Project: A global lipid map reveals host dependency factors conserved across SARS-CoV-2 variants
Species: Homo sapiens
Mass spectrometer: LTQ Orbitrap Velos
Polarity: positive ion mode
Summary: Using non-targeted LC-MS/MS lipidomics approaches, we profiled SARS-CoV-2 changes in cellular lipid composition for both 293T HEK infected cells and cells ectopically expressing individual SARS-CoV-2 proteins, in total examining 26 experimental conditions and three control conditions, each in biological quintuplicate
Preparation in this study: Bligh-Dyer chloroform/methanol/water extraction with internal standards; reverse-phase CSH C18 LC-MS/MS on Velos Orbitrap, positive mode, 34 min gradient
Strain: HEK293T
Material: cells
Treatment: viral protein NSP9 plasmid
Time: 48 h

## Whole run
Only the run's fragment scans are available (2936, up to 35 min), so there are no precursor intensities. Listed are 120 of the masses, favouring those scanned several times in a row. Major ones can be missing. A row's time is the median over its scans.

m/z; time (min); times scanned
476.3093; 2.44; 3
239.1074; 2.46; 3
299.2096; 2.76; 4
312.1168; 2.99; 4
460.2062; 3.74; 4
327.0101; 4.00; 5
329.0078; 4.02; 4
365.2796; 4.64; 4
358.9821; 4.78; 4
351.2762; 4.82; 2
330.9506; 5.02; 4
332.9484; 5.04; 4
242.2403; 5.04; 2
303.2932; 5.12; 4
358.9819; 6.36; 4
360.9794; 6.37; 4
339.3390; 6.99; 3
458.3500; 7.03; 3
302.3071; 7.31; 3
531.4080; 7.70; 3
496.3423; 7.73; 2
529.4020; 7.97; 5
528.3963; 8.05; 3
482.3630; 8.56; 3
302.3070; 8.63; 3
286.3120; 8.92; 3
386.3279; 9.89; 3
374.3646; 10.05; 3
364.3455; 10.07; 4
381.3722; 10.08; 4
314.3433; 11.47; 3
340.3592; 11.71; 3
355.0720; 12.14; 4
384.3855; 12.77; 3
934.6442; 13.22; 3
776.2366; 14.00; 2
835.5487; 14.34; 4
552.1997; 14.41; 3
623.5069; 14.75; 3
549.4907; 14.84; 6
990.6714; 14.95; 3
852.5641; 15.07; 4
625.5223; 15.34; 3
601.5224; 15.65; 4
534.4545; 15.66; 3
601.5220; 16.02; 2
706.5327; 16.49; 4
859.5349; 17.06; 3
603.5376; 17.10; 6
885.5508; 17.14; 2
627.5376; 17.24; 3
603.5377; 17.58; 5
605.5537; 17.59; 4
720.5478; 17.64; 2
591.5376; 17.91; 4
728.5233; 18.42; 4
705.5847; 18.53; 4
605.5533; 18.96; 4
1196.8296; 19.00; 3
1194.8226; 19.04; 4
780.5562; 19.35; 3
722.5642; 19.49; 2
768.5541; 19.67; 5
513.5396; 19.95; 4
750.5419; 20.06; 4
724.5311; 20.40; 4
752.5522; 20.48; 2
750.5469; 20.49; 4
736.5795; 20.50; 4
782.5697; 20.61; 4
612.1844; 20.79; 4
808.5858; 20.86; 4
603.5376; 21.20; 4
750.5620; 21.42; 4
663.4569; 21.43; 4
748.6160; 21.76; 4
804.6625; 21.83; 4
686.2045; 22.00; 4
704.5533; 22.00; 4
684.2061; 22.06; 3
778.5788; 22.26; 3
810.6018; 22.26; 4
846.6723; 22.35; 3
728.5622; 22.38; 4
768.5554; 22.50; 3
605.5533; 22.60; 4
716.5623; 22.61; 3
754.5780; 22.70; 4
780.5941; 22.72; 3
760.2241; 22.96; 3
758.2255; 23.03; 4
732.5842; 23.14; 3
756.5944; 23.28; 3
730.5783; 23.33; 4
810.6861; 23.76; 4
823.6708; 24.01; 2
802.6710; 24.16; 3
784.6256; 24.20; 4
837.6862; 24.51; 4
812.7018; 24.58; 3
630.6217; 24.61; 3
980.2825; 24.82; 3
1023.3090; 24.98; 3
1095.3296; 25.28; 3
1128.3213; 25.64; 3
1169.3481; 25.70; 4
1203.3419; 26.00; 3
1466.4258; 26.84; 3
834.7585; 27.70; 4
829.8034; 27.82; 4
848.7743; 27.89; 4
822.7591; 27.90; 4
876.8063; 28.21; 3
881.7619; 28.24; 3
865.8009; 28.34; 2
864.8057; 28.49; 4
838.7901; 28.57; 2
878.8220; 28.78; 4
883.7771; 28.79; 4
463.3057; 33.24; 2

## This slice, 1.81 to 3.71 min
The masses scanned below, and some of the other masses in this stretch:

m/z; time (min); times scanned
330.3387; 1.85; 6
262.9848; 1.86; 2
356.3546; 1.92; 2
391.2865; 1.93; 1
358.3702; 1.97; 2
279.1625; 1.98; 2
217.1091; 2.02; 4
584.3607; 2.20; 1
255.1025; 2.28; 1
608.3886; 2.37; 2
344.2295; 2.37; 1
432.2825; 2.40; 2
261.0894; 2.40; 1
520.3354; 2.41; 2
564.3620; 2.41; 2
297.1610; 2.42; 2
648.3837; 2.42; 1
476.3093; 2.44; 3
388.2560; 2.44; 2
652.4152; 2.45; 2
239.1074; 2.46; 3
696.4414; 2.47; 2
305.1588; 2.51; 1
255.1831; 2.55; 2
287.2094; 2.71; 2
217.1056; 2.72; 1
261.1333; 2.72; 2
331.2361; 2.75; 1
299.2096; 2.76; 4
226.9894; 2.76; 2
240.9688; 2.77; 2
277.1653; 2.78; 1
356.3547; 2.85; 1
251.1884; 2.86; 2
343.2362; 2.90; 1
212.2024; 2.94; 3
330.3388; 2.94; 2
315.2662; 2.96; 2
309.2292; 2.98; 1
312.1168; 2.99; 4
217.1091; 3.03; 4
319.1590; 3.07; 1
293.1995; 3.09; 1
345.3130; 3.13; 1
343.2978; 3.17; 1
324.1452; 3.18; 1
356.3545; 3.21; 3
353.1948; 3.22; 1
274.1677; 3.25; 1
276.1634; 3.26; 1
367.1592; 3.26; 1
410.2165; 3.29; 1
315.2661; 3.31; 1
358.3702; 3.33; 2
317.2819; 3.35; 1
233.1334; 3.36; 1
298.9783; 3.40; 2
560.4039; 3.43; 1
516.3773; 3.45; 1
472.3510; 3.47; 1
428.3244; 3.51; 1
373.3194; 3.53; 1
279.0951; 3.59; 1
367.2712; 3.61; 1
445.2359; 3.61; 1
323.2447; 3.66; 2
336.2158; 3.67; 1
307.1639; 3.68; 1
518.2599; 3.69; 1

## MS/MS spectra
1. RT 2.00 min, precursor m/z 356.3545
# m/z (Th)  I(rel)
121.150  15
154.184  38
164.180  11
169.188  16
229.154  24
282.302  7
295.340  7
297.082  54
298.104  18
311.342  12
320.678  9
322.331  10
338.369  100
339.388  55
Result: Best ion formula, uncertain: C22H46NO2+. A better scan would help confirm this. Some main peaks are unassigned, so the spectrum may be mixed.

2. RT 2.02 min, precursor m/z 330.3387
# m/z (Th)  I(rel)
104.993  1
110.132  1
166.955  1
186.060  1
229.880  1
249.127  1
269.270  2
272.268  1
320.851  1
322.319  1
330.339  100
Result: Best ion formula, uncertain: C20H44NO2+.

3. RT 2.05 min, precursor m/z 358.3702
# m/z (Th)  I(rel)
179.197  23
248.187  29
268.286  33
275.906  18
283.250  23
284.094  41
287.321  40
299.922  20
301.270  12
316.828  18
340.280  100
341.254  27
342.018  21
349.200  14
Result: Best ion formula, uncertain: C22H48NO2+. A better scan would help confirm this. Some main peaks are unassigned, so the spectrum may be mixed.

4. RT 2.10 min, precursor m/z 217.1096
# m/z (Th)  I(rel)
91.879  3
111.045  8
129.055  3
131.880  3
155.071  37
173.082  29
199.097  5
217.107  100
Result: Fragments with one fitting formula: 173.082 C8H13O4+, 155.071 C8H11O3+, 129.055 C6H9O3+.

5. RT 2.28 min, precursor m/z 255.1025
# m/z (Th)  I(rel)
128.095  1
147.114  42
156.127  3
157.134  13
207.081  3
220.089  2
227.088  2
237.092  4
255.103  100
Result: C8H19N2O5S+; most likely C8H18N2O5S as [M+H]+. No structure assigned. (p = 0.87).
Assigned peaks:
- m/z 255.103 C8H19N2O5S+ (precursor)
- m/z 237.092 C8H17N2O4S+ (loss of H2O)
- m/z 207.081 C7H15N2O3S+ (loss of CH4O2)
- m/z 157.134 C8H17N2O+ (loss of H2O4S)
- m/z 147.114 C6H15N2O2+
Ranked candidates for C8H18N2O5S [M+H]+:
- O=S(=O)(O)CC[N+]1([O-])CCN(CCO)CC1 (in silico) (21%)
- not listed (79%)

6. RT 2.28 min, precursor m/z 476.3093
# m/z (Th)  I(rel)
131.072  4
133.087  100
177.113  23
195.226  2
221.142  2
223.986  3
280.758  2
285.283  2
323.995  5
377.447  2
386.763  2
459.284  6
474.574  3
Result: [M+NH4]+ of C20H42O11, probably decaethylene glycol, OCCOCCOCCOCCOCCOCCOCCOCCOCCOCCO. (p = 0.84). Likely class: Organooxygen compounds.
Assigned peaks:
- m/z 459.284 C20H43O11+ (loss of NH3)
- m/z 177.113 C8H17O4+ (piece *CCOCCOCCOCCO)
- m/z 133.087 C6H13O3+ (piece *CCOCCOCCO)
- m/z 131.072 C6H11O3+
Ranked candidates for C20H42O11 [M+NH4]+:
- decaethylene glycol, OCCOCCOCCOCCOCCOCCOCCOCCOCCOCCO (84%)
- not listed (16%)

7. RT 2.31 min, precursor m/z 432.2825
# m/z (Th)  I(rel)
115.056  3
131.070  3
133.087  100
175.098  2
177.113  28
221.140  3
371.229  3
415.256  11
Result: [M+NH4]+ of C18H38O10: Nonaethylene glycol, OCCOCCOCCOCCOCCOCCOCCOCCOCCO. (p = 0.91). Likely class: Organooxygen compounds.
Assigned peaks:
- m/z 415.256 C18H39O10+ (loss of NH3)
- m/z 177.113 C8H17O4+ (piece *CCOCCOCCOCCO)
- m/z 133.087 C6H13O3+ (piece *CCOCCOCCO)
Ranked candidates for C18H38O10 [M+NH4]+:
- Nonaethylene glycol, OCCOCCOCCOCCOCCOCCOCCOCCOCCO (91%)
- not listed (9%)

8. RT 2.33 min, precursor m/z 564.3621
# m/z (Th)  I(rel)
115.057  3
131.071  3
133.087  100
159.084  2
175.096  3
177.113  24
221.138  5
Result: [M+NH4]+ of C24H50O13, probably dodecaethylene glycol, OCCOCCOCCOCCOCCOCCOCCOCCOCCOCCOCCOCCO. A better scan would help confirm this. (p = 0.72).
Assigned peaks:
- m/z 177.113 C8H17O4+ (piece *CCOCCOCCOCCO)
- m/z 133.087 C6H13O3+ (piece *CCOCCOCCO)
Ranked candidates for C24H50O13 [M+NH4]+:
- dodecaethylene glycol, OCCOCCOCCOCCOCCOCCOCCOCCOCCOCCOCCOCCO (72%)
- OCCOCCOCCOCCOCCOCCCCOCCOCCOCCOCCOCCOO (3%)
- not listed (25%)

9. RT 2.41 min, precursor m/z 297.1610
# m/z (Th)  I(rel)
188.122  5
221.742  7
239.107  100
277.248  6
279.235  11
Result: Best ion formula, uncertain: C18H21N2O2+. (p = 0.90).
Assigned peaks:
- m/z 239.107 C16H15O2+ (loss of C2H6N2)

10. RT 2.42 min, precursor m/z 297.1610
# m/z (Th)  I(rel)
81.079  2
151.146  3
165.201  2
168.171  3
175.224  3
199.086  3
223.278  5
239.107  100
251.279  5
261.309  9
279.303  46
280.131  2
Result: Best ion formula, uncertain: C18H21N2O2+.

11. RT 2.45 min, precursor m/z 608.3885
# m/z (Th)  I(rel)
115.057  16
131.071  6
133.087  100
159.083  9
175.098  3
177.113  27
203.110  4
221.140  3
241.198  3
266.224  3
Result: [M+NH4]+ of C26H54O14, probably HO-PEG13-OH, OCCOCCOCCOCCOCCOCCOCCOCCOCCOCCOCCOCCOCCO. (p = 0.73). Likely class: Organooxygen compounds. A better scan would help confirm this.
Assigned peaks:
- m/z 177.113 C8H17O4+ (piece *CCOCCOCCOCCO)
- m/z 133.087 C6H13O3+ (piece *CCOCCOCCO)
- m/z 131.071 C6H11O3+
Ranked candidates for C26H54O14 [M+NH4]+:
- HO-PEG13-OH, OCCOCCOCCOCCOCCOCCOCCOCCOCCOCCOCCOCCOCCO (73%)
- not listed (27%)

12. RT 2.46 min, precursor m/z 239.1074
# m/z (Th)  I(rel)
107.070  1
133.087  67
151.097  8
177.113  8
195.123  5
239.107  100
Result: Best ion formula, uncertain: C16H15O2+. Possibly formed in the source.

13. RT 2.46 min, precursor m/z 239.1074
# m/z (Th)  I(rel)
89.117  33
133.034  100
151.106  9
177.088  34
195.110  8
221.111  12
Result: Best ion formula, uncertain: C16H15O2+. Possibly formed in the source. Some main peaks are unassigned, so the spectrum may be mixed.

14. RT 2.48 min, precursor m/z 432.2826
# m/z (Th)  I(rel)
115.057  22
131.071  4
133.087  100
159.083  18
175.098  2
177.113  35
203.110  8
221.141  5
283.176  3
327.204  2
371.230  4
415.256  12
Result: [M+NH4]+ of C18H38O10, probably Nonaethylene glycol, OCCOCCOCCOCCOCCOCCOCCOCCOCCO. (p = 0.89). Likely class: Organooxygen compounds.
Assigned peaks:
- m/z 415.256 C18H39O10+ (loss of NH3)
- m/z 371.230 C16H35O9+ (piece *OCCOCCOCCOCCOCCOCCOCCOCCO)
- m/z 177.113 C8H17O4+ (piece *CCOCCOCCOCCO)
- m/z 133.087 C6H13O3+ (piece *CCOCCOCCO)
Ranked candidates for C18H38O10 [M+NH4]+:
- Nonaethylene glycol, OCCOCCOCCOCCOCCOCCOCCOCCOCCO (89%)
- not listed (11%)

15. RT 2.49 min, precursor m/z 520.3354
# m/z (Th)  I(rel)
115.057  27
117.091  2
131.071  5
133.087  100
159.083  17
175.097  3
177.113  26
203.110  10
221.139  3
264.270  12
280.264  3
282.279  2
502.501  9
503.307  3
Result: [M+NH4]+ of C22H46O12, probably undecaethylene glycol, OCCOCCOCCOCCOCCOCCOCCOCCOCCOCCOCCO. (p = 0.80). Likely class: Organooxygen compounds.
Assigned peaks:
- m/z 264.270 C18H34N+
- m/z 177.113 C8H17O4+ (piece *CCOCCOCCOCCO)
- m/z 133.087 C6H13O3+ (piece *CCOCCOCCO)
- m/z 131.071 C6H11O3+
Ranked candidates for C22H46O12 [M+NH4]+:
- undecaethylene glycol, OCCOCCOCCOCCOCCOCCOCCOCCOCCOCCOCCO (80%)
- not listed (20%)

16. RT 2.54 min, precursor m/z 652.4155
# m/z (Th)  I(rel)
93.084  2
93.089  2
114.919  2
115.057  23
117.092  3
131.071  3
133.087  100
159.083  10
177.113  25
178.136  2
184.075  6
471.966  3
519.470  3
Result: [M+NH4]+ of C28H58O15, probably HO-PEG14-OH, OCCOCCOCCOCCOCCOCCOCCOCCOCCOCCOCCOCCOCCOCCO. (p = 0.79). Likely class: Organooxygen compounds.
Assigned peaks:
- m/z 177.113 C8H17O4+ (piece *CCOCCOCCOCCO)
- m/z 133.087 C6H13O3+ (piece *CCOCCOCCO)
Ranked candidates for C28H58O15 [M+NH4]+:
- HO-PEG14-OH, OCCOCCOCCOCCOCCOCCOCCOCCOCCOCCOCCOCCOCCOCCO (79%)
- not listed (21%)

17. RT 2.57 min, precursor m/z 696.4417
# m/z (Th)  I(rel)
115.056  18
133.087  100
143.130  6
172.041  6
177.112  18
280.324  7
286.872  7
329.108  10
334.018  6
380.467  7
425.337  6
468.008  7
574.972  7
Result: [M+NH4]+ of C30H62O16, probably HO-PEG15-OH, OCCOCCOCCOCCOCCOCCOCCOCCOCCOCCOCCOCCOCCOCCOCCO. (p = 0.77).
Assigned peaks:
- m/z 177.112 C8H17O4+ (piece *CCOCCOCCOCCO)
- m/z 133.087 C6H13O3+ (piece *CCOCCOCCO)
Ranked candidates for C30H62O16 [M+NH4]+:
- HO-PEG15-OH, OCCOCCOCCOCCOCCOCCOCCOCCOCCOCCOCCOCCOCCOCCOCCO (77%)
- not listed (23%)

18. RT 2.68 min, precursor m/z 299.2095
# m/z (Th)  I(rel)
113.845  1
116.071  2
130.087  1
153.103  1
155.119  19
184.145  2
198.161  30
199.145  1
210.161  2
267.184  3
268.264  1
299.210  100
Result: Ranked ion formulas (unconfirmed): C14H27N4O3+ 0.69. The first would be C14H26N4O3 as [M+H]+. Assuming C14H27N4O3+: fragments: 267.184 C13H23N4O2+, 210.161 C11H20N3O+, 198.161 C10H20N3O+, 184.145 C9H18N3O+, 155.119 C8H15N2O+, 116.071 C5H10NO2+. Neutral losses: CH4O to 267.184.

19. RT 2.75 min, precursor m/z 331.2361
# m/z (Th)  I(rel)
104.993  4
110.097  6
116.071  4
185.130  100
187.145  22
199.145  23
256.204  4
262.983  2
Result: Ranked ion formulas (unconfirmed): C15H31N4O4+ 0.23. Fragments with one fitting formula: 110.097 C7H12N+.

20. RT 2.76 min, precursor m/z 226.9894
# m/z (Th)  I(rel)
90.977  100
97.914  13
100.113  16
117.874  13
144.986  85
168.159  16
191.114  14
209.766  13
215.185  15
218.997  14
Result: Reads as inorganic or metal-containing ion. (p = 0.80)

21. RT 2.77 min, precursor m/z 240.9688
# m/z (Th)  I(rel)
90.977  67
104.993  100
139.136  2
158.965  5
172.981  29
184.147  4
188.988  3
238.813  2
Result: Reads as salt cluster ion (C4H5O6Na4+). (p = 0.97)

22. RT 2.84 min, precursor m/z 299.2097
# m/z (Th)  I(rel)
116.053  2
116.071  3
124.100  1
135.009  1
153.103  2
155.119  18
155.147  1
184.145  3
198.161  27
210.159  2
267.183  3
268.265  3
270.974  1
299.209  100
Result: Ranked ion formulas (unconfirmed): C14H27N4O3+ 0.12. Neutral losses: CH4O to 267.183. Fragments with one fitting formula: 155.119 C8H15N2O+, 153.103 C8H13N2O+, 116.071 C5H10NO2+.

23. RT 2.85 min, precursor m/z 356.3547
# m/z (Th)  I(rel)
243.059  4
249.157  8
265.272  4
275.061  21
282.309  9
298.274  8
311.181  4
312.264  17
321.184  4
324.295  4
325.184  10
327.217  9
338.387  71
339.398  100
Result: Best ion formula, uncertain: C22H46NO2+. A better scan would help confirm this. Some main peaks are unassigned, so the spectrum may be mixed.

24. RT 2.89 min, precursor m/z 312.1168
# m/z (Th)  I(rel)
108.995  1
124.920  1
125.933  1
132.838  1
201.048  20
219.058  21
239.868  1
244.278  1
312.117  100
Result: Ranked ion formulas (unconfirmed): C19H19ClNO+ 0.83; C18H19NO2P+ 0.16. The first would be C19H18ClNO as [M+H]+. Assuming C19H19ClNO+: assigned product ions: 219.058 C13H12ClO+, 201.048 C13H10Cl+.

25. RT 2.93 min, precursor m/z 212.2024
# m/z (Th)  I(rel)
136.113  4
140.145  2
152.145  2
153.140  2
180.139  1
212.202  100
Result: Best ion formula, uncertain: C13H26NO+.

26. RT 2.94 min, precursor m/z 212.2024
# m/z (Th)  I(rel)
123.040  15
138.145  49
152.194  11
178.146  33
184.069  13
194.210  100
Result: Best ion formula, uncertain: C13H26NO+. A better scan would help confirm this. Some main peaks are unassigned, so the spectrum may be mixed.

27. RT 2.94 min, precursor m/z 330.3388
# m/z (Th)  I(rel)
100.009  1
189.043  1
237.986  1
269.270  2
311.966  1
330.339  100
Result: Best ion formula, uncertain: C20H44NO2+. A better scan would help confirm this.

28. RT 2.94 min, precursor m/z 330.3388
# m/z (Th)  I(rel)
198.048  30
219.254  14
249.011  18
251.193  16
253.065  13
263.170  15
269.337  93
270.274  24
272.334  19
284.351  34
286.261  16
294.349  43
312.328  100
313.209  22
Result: Best ion formula, uncertain: C20H44NO2+. A better scan would help confirm this. Some main peaks are unassigned, so the spectrum may be mixed.

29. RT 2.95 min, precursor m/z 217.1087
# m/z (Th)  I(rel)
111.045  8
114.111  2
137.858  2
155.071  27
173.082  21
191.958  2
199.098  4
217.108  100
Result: [M+H]+ of C10H16O5; best candidate, uncertain: Lactone G (AA-DEG), O=C1CCCCC(=O)OCCOCCO1. A better scan would help confirm this. (p = 0.52).
Assigned peaks:
- m/z 217.108 C10H17O5+ (precursor)
- m/z 199.098 C10H15O4+ (loss of H2O)
- m/z 173.082 C8H13O4+ (loss of C2H4O)
- m/z 155.071 C8H11O3+ (loss of C2H6O2)
- m/z 111.045 C6H7O2+
Ranked candidates:
- Lactone G (AA-DEG), O=C1CCCCC(=O)OCCOCCO1 as [M+H]+ (52%)
- bis(2-hydroxyethyl) hexanedioate, O=C(CCCCC(=O)OCCO)OCCO as [M+H-H2O]+ (5%)
- 6-[2-(2-hydroxyethoxy)ethoxy]-6-oxohexanoic acid, O=C(O)CCCCC(=O)OCCOCCO as [M+H-H2O]+ (4%)
- not listed (39%)

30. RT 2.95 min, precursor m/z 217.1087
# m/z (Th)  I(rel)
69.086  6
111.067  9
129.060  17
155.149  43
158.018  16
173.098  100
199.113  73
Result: Best ion formula, uncertain: C10H17O5+. A better scan would help confirm this. Some main peaks are unassigned, so the spectrum may be mixed.

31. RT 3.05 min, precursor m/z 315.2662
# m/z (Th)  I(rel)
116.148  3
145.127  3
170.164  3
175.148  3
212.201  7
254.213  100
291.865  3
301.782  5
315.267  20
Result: Ranked ion formulas (unconfirmed): C17H35N2O3+ 0.21.

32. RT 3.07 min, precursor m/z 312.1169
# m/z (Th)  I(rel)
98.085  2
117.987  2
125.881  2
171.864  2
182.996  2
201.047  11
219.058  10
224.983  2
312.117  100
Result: Ranked ion formulas (unconfirmed): C18H19NO2P+ 0.39.

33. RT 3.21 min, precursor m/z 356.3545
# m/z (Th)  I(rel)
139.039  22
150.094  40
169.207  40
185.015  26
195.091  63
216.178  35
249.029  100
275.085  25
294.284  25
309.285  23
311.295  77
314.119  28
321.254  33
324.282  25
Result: Best ion formula, uncertain: C22H46NO2+. Some main peaks are unassigned, so the spectrum may be mixed.

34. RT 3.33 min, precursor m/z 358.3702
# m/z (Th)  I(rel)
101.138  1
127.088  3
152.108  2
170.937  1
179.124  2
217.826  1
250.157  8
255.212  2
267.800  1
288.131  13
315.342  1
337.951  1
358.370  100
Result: Best ion formula, uncertain: C22H48NO2+. A better scan would help confirm this.

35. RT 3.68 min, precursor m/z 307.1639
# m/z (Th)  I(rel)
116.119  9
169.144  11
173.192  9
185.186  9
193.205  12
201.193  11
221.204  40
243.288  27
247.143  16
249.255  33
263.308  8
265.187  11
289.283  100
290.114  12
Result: Neutral losses: C2H4O2 to 247.143. Fragments with one fitting formula: 116.119 C5H14N3+.

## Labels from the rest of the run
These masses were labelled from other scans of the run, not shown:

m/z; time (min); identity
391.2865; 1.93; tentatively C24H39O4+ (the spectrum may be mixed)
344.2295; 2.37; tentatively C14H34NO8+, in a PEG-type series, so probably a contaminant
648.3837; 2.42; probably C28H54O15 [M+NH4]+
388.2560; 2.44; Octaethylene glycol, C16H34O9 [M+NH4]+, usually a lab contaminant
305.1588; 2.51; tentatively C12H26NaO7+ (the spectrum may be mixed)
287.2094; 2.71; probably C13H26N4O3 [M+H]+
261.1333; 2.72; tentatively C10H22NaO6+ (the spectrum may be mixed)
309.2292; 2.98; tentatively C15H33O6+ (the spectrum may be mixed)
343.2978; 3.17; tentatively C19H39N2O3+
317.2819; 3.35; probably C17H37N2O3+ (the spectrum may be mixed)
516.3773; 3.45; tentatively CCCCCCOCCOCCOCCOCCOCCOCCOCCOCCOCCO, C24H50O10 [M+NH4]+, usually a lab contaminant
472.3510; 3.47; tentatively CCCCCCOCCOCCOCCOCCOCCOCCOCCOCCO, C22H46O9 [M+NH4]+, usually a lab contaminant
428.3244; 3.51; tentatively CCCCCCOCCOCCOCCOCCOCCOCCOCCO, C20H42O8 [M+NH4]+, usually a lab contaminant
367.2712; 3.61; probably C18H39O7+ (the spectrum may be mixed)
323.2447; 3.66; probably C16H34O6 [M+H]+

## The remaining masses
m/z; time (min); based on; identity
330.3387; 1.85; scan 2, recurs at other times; tentatively C20H44NO2+ (perhaps background, or a peak's tail)
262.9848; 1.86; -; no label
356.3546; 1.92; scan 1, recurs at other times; tentatively C22H46NO2+ (the spectrum may be mixed) (perhaps background, or a peak's tail)
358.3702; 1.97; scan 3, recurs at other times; tentatively C22H48NO2+ (the spectrum may be mixed) (perhaps background, or a peak's tail)
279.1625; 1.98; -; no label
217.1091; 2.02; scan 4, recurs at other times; no label (perhaps background, or a peak's tail)
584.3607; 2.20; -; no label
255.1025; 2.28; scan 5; probably C8H18N2O5S [M+H]+
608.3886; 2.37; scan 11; likely HO-PEG13-OH, C26H54O14 [M+NH4]+, usually a lab contaminant
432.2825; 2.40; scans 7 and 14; Nonaethylene glycol, C18H38O10 [M+NH4]+, usually a lab contaminant
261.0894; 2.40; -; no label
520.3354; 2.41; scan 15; likely undecaethylene glycol, C22H46O12 [M+NH4]+, usually a lab contaminant
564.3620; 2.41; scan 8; likely dodecaethylene glycol, C24H50O13 [M+NH4]+, usually a lab contaminant
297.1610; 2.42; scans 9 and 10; tentatively C18H21N2O2+
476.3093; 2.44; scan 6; likely decaethylene glycol, C20H42O11 [M+NH4]+, usually a lab contaminant
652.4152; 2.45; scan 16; likely HO-PEG14-OH, C28H58O15 [M+NH4]+, usually a lab contaminant
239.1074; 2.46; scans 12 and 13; tentatively C16H15O2+
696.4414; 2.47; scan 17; likely HO-PEG15-OH, C30H62O16 [M+NH4]+, usually a lab contaminant
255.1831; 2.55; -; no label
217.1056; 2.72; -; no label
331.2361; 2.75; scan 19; no label
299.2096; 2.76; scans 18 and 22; no label
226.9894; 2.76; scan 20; probably an inorganic or metal-containing ion
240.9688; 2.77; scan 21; probably a salt cluster ion
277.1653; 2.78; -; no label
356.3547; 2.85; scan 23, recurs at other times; tentatively C22H46NO2+ (the spectrum may be mixed) (perhaps background, or a peak's tail)
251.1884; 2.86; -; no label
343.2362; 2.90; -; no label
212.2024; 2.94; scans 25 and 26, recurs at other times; tentatively C13H26NO+ (perhaps background, or a peak's tail)
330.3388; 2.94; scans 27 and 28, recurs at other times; tentatively C20H44NO2+ (perhaps background, or a peak's tail)
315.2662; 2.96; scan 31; no label
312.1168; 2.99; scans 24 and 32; no label
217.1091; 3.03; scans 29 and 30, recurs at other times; tentatively Lactone G (AA-DEG), C10H16O5 [M+H]+, usually a lab contaminant (perhaps background, or a peak's tail)
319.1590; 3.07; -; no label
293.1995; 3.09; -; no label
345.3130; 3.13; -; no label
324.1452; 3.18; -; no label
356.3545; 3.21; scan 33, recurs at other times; tentatively C22H46NO2+ (the spectrum may be mixed) (perhaps background, or a peak's tail)
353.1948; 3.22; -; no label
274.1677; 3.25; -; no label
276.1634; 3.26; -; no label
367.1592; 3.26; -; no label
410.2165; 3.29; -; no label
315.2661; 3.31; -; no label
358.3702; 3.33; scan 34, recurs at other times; tentatively C22H48NO2+ (perhaps background, or a peak's tail)
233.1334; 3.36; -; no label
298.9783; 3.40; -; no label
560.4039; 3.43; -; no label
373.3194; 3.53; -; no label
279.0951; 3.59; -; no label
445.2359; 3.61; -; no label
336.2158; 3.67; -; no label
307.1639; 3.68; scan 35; no label
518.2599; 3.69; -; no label